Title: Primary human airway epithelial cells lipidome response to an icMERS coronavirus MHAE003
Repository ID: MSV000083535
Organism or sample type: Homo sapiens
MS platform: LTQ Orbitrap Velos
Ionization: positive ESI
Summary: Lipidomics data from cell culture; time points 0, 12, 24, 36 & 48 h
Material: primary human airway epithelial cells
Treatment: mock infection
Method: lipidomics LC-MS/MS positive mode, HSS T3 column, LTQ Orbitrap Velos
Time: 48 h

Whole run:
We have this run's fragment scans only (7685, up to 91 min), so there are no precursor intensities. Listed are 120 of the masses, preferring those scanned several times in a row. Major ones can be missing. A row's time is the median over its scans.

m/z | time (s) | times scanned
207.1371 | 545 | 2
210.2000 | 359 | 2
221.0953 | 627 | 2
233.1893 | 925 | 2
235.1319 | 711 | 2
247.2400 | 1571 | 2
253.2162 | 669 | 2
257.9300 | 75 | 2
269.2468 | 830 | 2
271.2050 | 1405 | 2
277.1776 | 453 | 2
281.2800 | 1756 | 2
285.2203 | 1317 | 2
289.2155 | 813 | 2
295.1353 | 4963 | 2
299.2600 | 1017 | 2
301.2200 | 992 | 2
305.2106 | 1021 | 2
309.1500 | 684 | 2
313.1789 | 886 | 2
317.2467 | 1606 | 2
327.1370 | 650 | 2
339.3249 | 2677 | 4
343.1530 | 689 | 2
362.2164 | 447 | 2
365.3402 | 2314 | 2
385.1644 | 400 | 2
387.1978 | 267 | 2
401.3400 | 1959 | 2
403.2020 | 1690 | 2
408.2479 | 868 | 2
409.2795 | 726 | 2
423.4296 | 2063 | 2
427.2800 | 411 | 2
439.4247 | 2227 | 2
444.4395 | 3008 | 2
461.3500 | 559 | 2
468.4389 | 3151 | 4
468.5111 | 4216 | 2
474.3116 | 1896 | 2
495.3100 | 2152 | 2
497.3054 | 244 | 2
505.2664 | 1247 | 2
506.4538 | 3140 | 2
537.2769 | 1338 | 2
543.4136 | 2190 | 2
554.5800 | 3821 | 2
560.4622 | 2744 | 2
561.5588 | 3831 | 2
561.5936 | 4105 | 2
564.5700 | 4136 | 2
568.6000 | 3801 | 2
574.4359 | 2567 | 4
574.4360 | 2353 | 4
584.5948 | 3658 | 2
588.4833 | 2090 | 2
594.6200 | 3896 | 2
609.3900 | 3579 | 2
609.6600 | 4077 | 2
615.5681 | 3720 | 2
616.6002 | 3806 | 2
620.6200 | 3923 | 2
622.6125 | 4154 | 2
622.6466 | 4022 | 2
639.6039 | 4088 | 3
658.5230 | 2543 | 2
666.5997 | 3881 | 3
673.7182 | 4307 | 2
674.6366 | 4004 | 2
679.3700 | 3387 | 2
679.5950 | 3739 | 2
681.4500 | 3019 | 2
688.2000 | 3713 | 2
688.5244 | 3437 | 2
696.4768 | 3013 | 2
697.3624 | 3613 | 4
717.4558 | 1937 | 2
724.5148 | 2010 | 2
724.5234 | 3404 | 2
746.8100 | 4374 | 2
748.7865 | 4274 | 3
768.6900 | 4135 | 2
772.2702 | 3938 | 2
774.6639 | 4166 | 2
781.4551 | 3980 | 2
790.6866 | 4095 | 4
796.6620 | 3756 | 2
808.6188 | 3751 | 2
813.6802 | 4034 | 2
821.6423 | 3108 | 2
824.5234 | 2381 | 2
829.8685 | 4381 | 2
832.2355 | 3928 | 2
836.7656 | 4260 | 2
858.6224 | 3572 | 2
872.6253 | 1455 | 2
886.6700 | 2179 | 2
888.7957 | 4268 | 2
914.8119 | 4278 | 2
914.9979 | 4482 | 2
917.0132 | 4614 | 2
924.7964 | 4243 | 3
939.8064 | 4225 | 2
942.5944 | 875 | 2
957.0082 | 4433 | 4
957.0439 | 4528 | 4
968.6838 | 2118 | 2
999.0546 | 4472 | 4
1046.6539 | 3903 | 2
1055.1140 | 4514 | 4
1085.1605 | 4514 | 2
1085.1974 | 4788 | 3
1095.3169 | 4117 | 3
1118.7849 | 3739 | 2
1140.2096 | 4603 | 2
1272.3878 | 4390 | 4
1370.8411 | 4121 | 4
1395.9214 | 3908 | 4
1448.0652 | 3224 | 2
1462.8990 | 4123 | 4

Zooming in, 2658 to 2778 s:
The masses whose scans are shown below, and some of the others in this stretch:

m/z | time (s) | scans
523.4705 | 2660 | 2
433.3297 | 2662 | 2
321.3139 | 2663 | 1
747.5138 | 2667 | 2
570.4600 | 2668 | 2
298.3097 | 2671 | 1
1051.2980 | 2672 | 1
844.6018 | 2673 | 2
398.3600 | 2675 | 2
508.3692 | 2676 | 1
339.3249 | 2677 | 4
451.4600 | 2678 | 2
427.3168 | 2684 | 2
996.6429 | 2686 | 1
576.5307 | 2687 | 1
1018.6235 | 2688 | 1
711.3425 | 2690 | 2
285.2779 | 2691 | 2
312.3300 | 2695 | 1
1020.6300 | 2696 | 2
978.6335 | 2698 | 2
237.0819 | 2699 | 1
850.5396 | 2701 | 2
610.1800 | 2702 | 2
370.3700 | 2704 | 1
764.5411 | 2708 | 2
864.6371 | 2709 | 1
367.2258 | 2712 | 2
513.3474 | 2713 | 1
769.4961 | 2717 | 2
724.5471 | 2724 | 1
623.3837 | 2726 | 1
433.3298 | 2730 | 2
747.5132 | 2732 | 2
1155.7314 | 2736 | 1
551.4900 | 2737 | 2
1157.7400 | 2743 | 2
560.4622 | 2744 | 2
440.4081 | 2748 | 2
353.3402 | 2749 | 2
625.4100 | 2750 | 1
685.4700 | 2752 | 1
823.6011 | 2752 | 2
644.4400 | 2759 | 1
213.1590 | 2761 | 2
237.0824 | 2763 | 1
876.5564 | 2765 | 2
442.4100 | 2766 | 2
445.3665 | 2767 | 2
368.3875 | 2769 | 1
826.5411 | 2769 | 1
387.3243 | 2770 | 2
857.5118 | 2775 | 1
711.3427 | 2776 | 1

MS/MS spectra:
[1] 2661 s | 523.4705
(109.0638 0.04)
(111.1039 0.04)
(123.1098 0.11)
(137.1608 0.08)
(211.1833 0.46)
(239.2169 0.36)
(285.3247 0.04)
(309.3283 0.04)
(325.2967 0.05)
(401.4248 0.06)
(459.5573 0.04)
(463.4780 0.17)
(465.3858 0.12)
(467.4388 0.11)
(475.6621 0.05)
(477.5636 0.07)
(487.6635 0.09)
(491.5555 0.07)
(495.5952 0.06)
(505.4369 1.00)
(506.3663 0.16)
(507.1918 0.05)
Composition C33H63O4+; not identified further. This scan alone may not settle the call. Much of the strong signal is not assigned to this ion.

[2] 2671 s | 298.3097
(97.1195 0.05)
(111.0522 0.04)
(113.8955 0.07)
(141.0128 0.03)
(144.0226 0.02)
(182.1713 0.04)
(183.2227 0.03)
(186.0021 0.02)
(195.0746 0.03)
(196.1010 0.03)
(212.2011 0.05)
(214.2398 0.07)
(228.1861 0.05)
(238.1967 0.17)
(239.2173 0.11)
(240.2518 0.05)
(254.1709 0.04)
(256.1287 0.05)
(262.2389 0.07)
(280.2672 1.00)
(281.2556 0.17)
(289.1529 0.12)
Tentative composition C19H40NO+.

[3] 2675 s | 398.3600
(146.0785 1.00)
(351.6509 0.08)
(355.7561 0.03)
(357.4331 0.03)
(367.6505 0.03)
Tentative composition C24H48NO3+. Much of the strong signal is not assigned to this ion.

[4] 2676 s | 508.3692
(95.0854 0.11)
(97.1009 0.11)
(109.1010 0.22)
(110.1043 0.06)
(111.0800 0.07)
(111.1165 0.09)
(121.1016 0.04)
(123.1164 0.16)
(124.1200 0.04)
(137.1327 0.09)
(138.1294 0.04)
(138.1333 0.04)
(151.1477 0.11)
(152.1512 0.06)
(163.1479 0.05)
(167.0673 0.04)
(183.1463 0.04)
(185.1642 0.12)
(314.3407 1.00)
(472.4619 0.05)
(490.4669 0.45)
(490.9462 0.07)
By mass alone: 163.1479 C12H19+, 151.1477 C11H19+, 137.1327 C10H17+, 123.1164 C9H15+, 111.1165 C8H15+, 109.1010 C8H13+, 97.1009 C7H13+, 95.0854 C7H11+. No confident formula. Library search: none.

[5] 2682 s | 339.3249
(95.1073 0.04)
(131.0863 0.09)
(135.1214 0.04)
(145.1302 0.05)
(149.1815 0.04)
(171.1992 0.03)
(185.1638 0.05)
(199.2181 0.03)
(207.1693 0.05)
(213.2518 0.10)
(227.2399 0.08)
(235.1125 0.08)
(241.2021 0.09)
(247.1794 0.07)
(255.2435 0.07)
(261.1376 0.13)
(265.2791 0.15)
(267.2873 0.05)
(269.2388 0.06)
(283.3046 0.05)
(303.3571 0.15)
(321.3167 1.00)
Composition C22H43O2+; not identified further.

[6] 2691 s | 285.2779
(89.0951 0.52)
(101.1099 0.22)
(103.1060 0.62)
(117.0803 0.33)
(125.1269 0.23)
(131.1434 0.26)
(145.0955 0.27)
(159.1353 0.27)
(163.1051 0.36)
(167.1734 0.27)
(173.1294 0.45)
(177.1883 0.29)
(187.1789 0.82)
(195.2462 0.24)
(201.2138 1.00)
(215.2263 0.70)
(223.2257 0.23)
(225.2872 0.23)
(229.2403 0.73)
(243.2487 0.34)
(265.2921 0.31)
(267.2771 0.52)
Tentative composition C18H37O2+. Much of the strong signal is not assigned to this ion.

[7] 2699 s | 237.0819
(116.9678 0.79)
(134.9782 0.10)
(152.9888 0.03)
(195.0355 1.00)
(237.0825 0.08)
Reads as inorganic or metal-containing ion.

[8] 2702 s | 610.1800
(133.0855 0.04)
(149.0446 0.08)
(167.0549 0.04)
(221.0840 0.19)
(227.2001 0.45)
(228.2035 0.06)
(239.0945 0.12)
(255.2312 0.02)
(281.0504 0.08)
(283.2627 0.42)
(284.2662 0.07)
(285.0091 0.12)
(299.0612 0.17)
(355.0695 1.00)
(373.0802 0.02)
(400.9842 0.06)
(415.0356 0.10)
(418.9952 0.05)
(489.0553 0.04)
Reads as siloxane background ion.

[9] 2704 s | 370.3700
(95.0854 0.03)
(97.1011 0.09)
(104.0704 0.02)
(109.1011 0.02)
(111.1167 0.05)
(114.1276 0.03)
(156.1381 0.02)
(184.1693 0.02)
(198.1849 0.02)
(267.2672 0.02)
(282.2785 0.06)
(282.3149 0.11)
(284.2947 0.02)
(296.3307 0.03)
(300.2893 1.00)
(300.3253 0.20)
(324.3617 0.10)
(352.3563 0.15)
By mass alone: 111.1167 C8H15+, 97.1011 C7H13+. No confident formula. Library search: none.

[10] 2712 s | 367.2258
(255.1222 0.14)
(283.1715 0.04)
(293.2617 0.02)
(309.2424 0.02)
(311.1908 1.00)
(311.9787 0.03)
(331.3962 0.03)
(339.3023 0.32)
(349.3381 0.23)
Composition C24H31O3+; not identified further. This scan alone may not settle the call. Much of the strong signal is not assigned to this ion.

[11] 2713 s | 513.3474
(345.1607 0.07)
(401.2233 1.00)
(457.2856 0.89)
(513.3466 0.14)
Tentative composition C32H50O3P+.
Annotated peaks: 513.3466: precursor; 457.2856: C28H42O3P+ (loss of C4H8); 401.2233: C24H34O3P+; 345.1607: C20H26O3P+
Structure candidates for C32H49O3P [M+H]+, most likely first: CC(C)COp1oc2c(C(C)(C)C)cc(C(C)(C)C)cc2c2cc(C(C)(C)C)cc(C(C)(C)C)c2o1 0.12; CCCCOp1oc2c(C(C)(C)C)cc(C(C)(C)C)cc2c2cc(C(C)(C)C)cc(C(C)(C)C)c2o1 (in silico) 0.08; CC(C)COp1oc2c(CC(C)C)cc(CC(C)C)cc2c2cc(CC(C)C)cc(CC(C)C)c2o1 0.04; none of these 0.76

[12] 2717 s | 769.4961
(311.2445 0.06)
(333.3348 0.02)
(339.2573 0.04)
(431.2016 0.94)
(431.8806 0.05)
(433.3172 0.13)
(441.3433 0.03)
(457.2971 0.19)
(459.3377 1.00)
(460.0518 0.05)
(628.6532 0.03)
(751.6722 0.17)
Tentative composition C40H75NaO10P+. This ion alone may not settle the call.
Annotated peaks: 431.2016: C17H36O10P+

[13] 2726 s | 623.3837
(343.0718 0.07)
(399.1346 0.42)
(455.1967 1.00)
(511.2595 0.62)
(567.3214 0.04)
Candidate ion formulas, none certain: C38H56O5P+, score 0.13. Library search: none.

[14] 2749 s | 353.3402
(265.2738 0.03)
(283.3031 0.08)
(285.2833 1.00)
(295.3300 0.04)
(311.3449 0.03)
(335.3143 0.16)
Composition C23H45O2+; not identified further. This scan alone may not settle the call. Much of the strong signal is not assigned to this ion.

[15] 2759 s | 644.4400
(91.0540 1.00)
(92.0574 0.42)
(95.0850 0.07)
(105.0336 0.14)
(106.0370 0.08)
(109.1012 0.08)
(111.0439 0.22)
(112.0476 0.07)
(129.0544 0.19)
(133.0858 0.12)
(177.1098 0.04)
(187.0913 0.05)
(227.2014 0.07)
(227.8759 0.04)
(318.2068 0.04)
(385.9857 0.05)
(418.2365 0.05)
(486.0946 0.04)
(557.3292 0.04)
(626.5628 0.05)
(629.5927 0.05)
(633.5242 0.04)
By mass alone: 109.1012 C8H13+, 95.0850 C7H11+, 91.0540 C7H7+. No confident formula. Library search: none.

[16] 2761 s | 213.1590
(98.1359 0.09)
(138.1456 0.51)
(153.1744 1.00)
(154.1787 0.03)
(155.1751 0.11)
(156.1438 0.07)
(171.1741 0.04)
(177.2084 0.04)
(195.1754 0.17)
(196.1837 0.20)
Composition C11H21N2O2+; not identified further. This scan alone may not settle the call. Much of the strong signal is not assigned to this ion.

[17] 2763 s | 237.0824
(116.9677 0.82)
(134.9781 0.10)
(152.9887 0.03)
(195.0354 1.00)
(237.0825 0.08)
Reads as inorganic or metal-containing ion.

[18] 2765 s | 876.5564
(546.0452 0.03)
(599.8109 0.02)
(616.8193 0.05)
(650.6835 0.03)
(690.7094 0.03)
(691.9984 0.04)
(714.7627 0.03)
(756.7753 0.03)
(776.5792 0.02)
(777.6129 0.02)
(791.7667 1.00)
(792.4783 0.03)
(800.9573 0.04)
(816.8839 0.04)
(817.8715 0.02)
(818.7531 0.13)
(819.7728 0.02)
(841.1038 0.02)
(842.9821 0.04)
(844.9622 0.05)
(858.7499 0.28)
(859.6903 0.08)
Tentative composition C45H83NO13P+. Much of the strong signal is not assigned to this ion.

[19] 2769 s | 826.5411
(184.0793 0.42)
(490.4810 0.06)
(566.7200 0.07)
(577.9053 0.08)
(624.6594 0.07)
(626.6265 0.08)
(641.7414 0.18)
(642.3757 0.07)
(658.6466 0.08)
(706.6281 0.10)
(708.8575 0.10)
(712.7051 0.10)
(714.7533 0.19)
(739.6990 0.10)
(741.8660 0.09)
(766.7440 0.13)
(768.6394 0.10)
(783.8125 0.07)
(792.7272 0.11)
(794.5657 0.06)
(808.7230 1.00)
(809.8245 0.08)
Tentative composition C41H81NO13P+. Much of the strong signal is not assigned to this ion.

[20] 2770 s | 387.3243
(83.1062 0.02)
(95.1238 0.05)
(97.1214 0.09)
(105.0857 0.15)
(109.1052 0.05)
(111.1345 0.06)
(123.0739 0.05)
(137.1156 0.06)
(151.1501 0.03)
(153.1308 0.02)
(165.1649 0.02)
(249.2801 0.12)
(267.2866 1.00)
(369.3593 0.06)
Composition C26H43O2+; not identified further. This scan alone may not settle the call. Much of the strong signal is not assigned to this ion.

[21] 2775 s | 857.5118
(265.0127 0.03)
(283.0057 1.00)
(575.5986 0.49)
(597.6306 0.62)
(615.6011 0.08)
Tentative composition C43H79NaO13P+. Much of the strong signal is not assigned to this ion.

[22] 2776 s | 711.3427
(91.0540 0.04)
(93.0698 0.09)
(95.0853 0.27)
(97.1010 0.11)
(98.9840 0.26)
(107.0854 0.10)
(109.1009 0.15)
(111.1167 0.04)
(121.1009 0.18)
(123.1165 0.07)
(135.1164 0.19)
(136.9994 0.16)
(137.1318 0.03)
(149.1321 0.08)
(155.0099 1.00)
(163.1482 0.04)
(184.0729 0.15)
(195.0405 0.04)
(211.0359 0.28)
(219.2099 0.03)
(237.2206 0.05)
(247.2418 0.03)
By mass alone: 149.1321 C11H17+, 135.1164 C10H15+, 123.1165 C9H15+, 121.1009 C9H13+, 109.1009 C8H13+, 107.0854 C8H11+, 97.1010 C7H13+, 95.0853 C7H11+, 93.0698 C7H9+. No confident formula. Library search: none.

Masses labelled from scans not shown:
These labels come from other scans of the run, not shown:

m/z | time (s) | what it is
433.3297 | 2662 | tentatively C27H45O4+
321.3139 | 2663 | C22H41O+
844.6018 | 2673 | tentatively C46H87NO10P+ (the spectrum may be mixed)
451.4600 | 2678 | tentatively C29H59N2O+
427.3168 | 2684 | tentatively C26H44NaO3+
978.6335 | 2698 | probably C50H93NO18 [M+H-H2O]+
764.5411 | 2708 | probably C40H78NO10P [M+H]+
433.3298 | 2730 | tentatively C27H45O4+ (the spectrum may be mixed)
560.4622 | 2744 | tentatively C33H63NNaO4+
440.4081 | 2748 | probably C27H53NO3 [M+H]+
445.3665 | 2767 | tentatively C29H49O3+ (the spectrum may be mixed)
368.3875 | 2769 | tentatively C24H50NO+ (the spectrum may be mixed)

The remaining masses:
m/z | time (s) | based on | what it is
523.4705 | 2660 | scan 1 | probably C33H63O4+ (the spectrum may be mixed)
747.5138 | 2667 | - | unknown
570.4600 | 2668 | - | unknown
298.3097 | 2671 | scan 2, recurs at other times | tentatively C19H40NO+ (perhaps background, or a peak's tail)
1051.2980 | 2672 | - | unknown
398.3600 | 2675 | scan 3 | tentatively C24H48NO3+ (the spectrum may be mixed)
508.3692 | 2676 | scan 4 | unknown
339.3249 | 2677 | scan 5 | probably C22H43O2+
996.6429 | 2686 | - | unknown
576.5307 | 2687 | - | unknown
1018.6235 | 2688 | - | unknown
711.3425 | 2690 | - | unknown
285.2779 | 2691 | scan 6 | tentatively C18H37O2+ (the spectrum may be mixed)
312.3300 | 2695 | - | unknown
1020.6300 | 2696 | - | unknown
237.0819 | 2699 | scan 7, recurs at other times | probably an inorganic or metal-containing ion (perhaps background, or a peak's tail)
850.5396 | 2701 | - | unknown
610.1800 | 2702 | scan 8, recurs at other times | probably a siloxane background ion (perhaps background, or a peak's tail)
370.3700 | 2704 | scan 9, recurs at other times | unknown (perhaps background, or a peak's tail)
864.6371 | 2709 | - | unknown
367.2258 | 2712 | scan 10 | probably C24H31O3+ (the spectrum may be mixed)
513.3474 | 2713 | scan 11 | tentatively C32H50O3P+
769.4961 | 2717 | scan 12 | tentatively C40H75NaO10P+
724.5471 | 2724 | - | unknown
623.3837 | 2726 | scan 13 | unknown
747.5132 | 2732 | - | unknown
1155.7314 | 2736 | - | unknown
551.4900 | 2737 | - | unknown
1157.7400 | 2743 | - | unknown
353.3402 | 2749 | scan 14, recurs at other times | probably C23H45O2+ (the spectrum may be mixed) (perhaps background, or a peak's tail)
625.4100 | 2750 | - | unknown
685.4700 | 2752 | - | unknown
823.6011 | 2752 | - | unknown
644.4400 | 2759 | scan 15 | unknown
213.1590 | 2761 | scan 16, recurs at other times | probably C11H21N2O2+ (the spectrum may be mixed) (perhaps background, or a peak's tail)
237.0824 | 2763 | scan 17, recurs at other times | probably an inorganic or metal-containing ion (perhaps background, or a peak's tail)
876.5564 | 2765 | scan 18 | tentatively C45H83NO13P+ (the spectrum may be mixed)
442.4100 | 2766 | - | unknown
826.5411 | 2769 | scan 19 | tentatively C41H81NO13P+ (the spectrum may be mixed)
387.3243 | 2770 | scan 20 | probably C26H43O2+ (the spectrum may be mixed)
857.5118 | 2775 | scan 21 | tentatively C43H79NaO13P+ (the spectrum may be mixed)
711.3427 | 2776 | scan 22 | unknown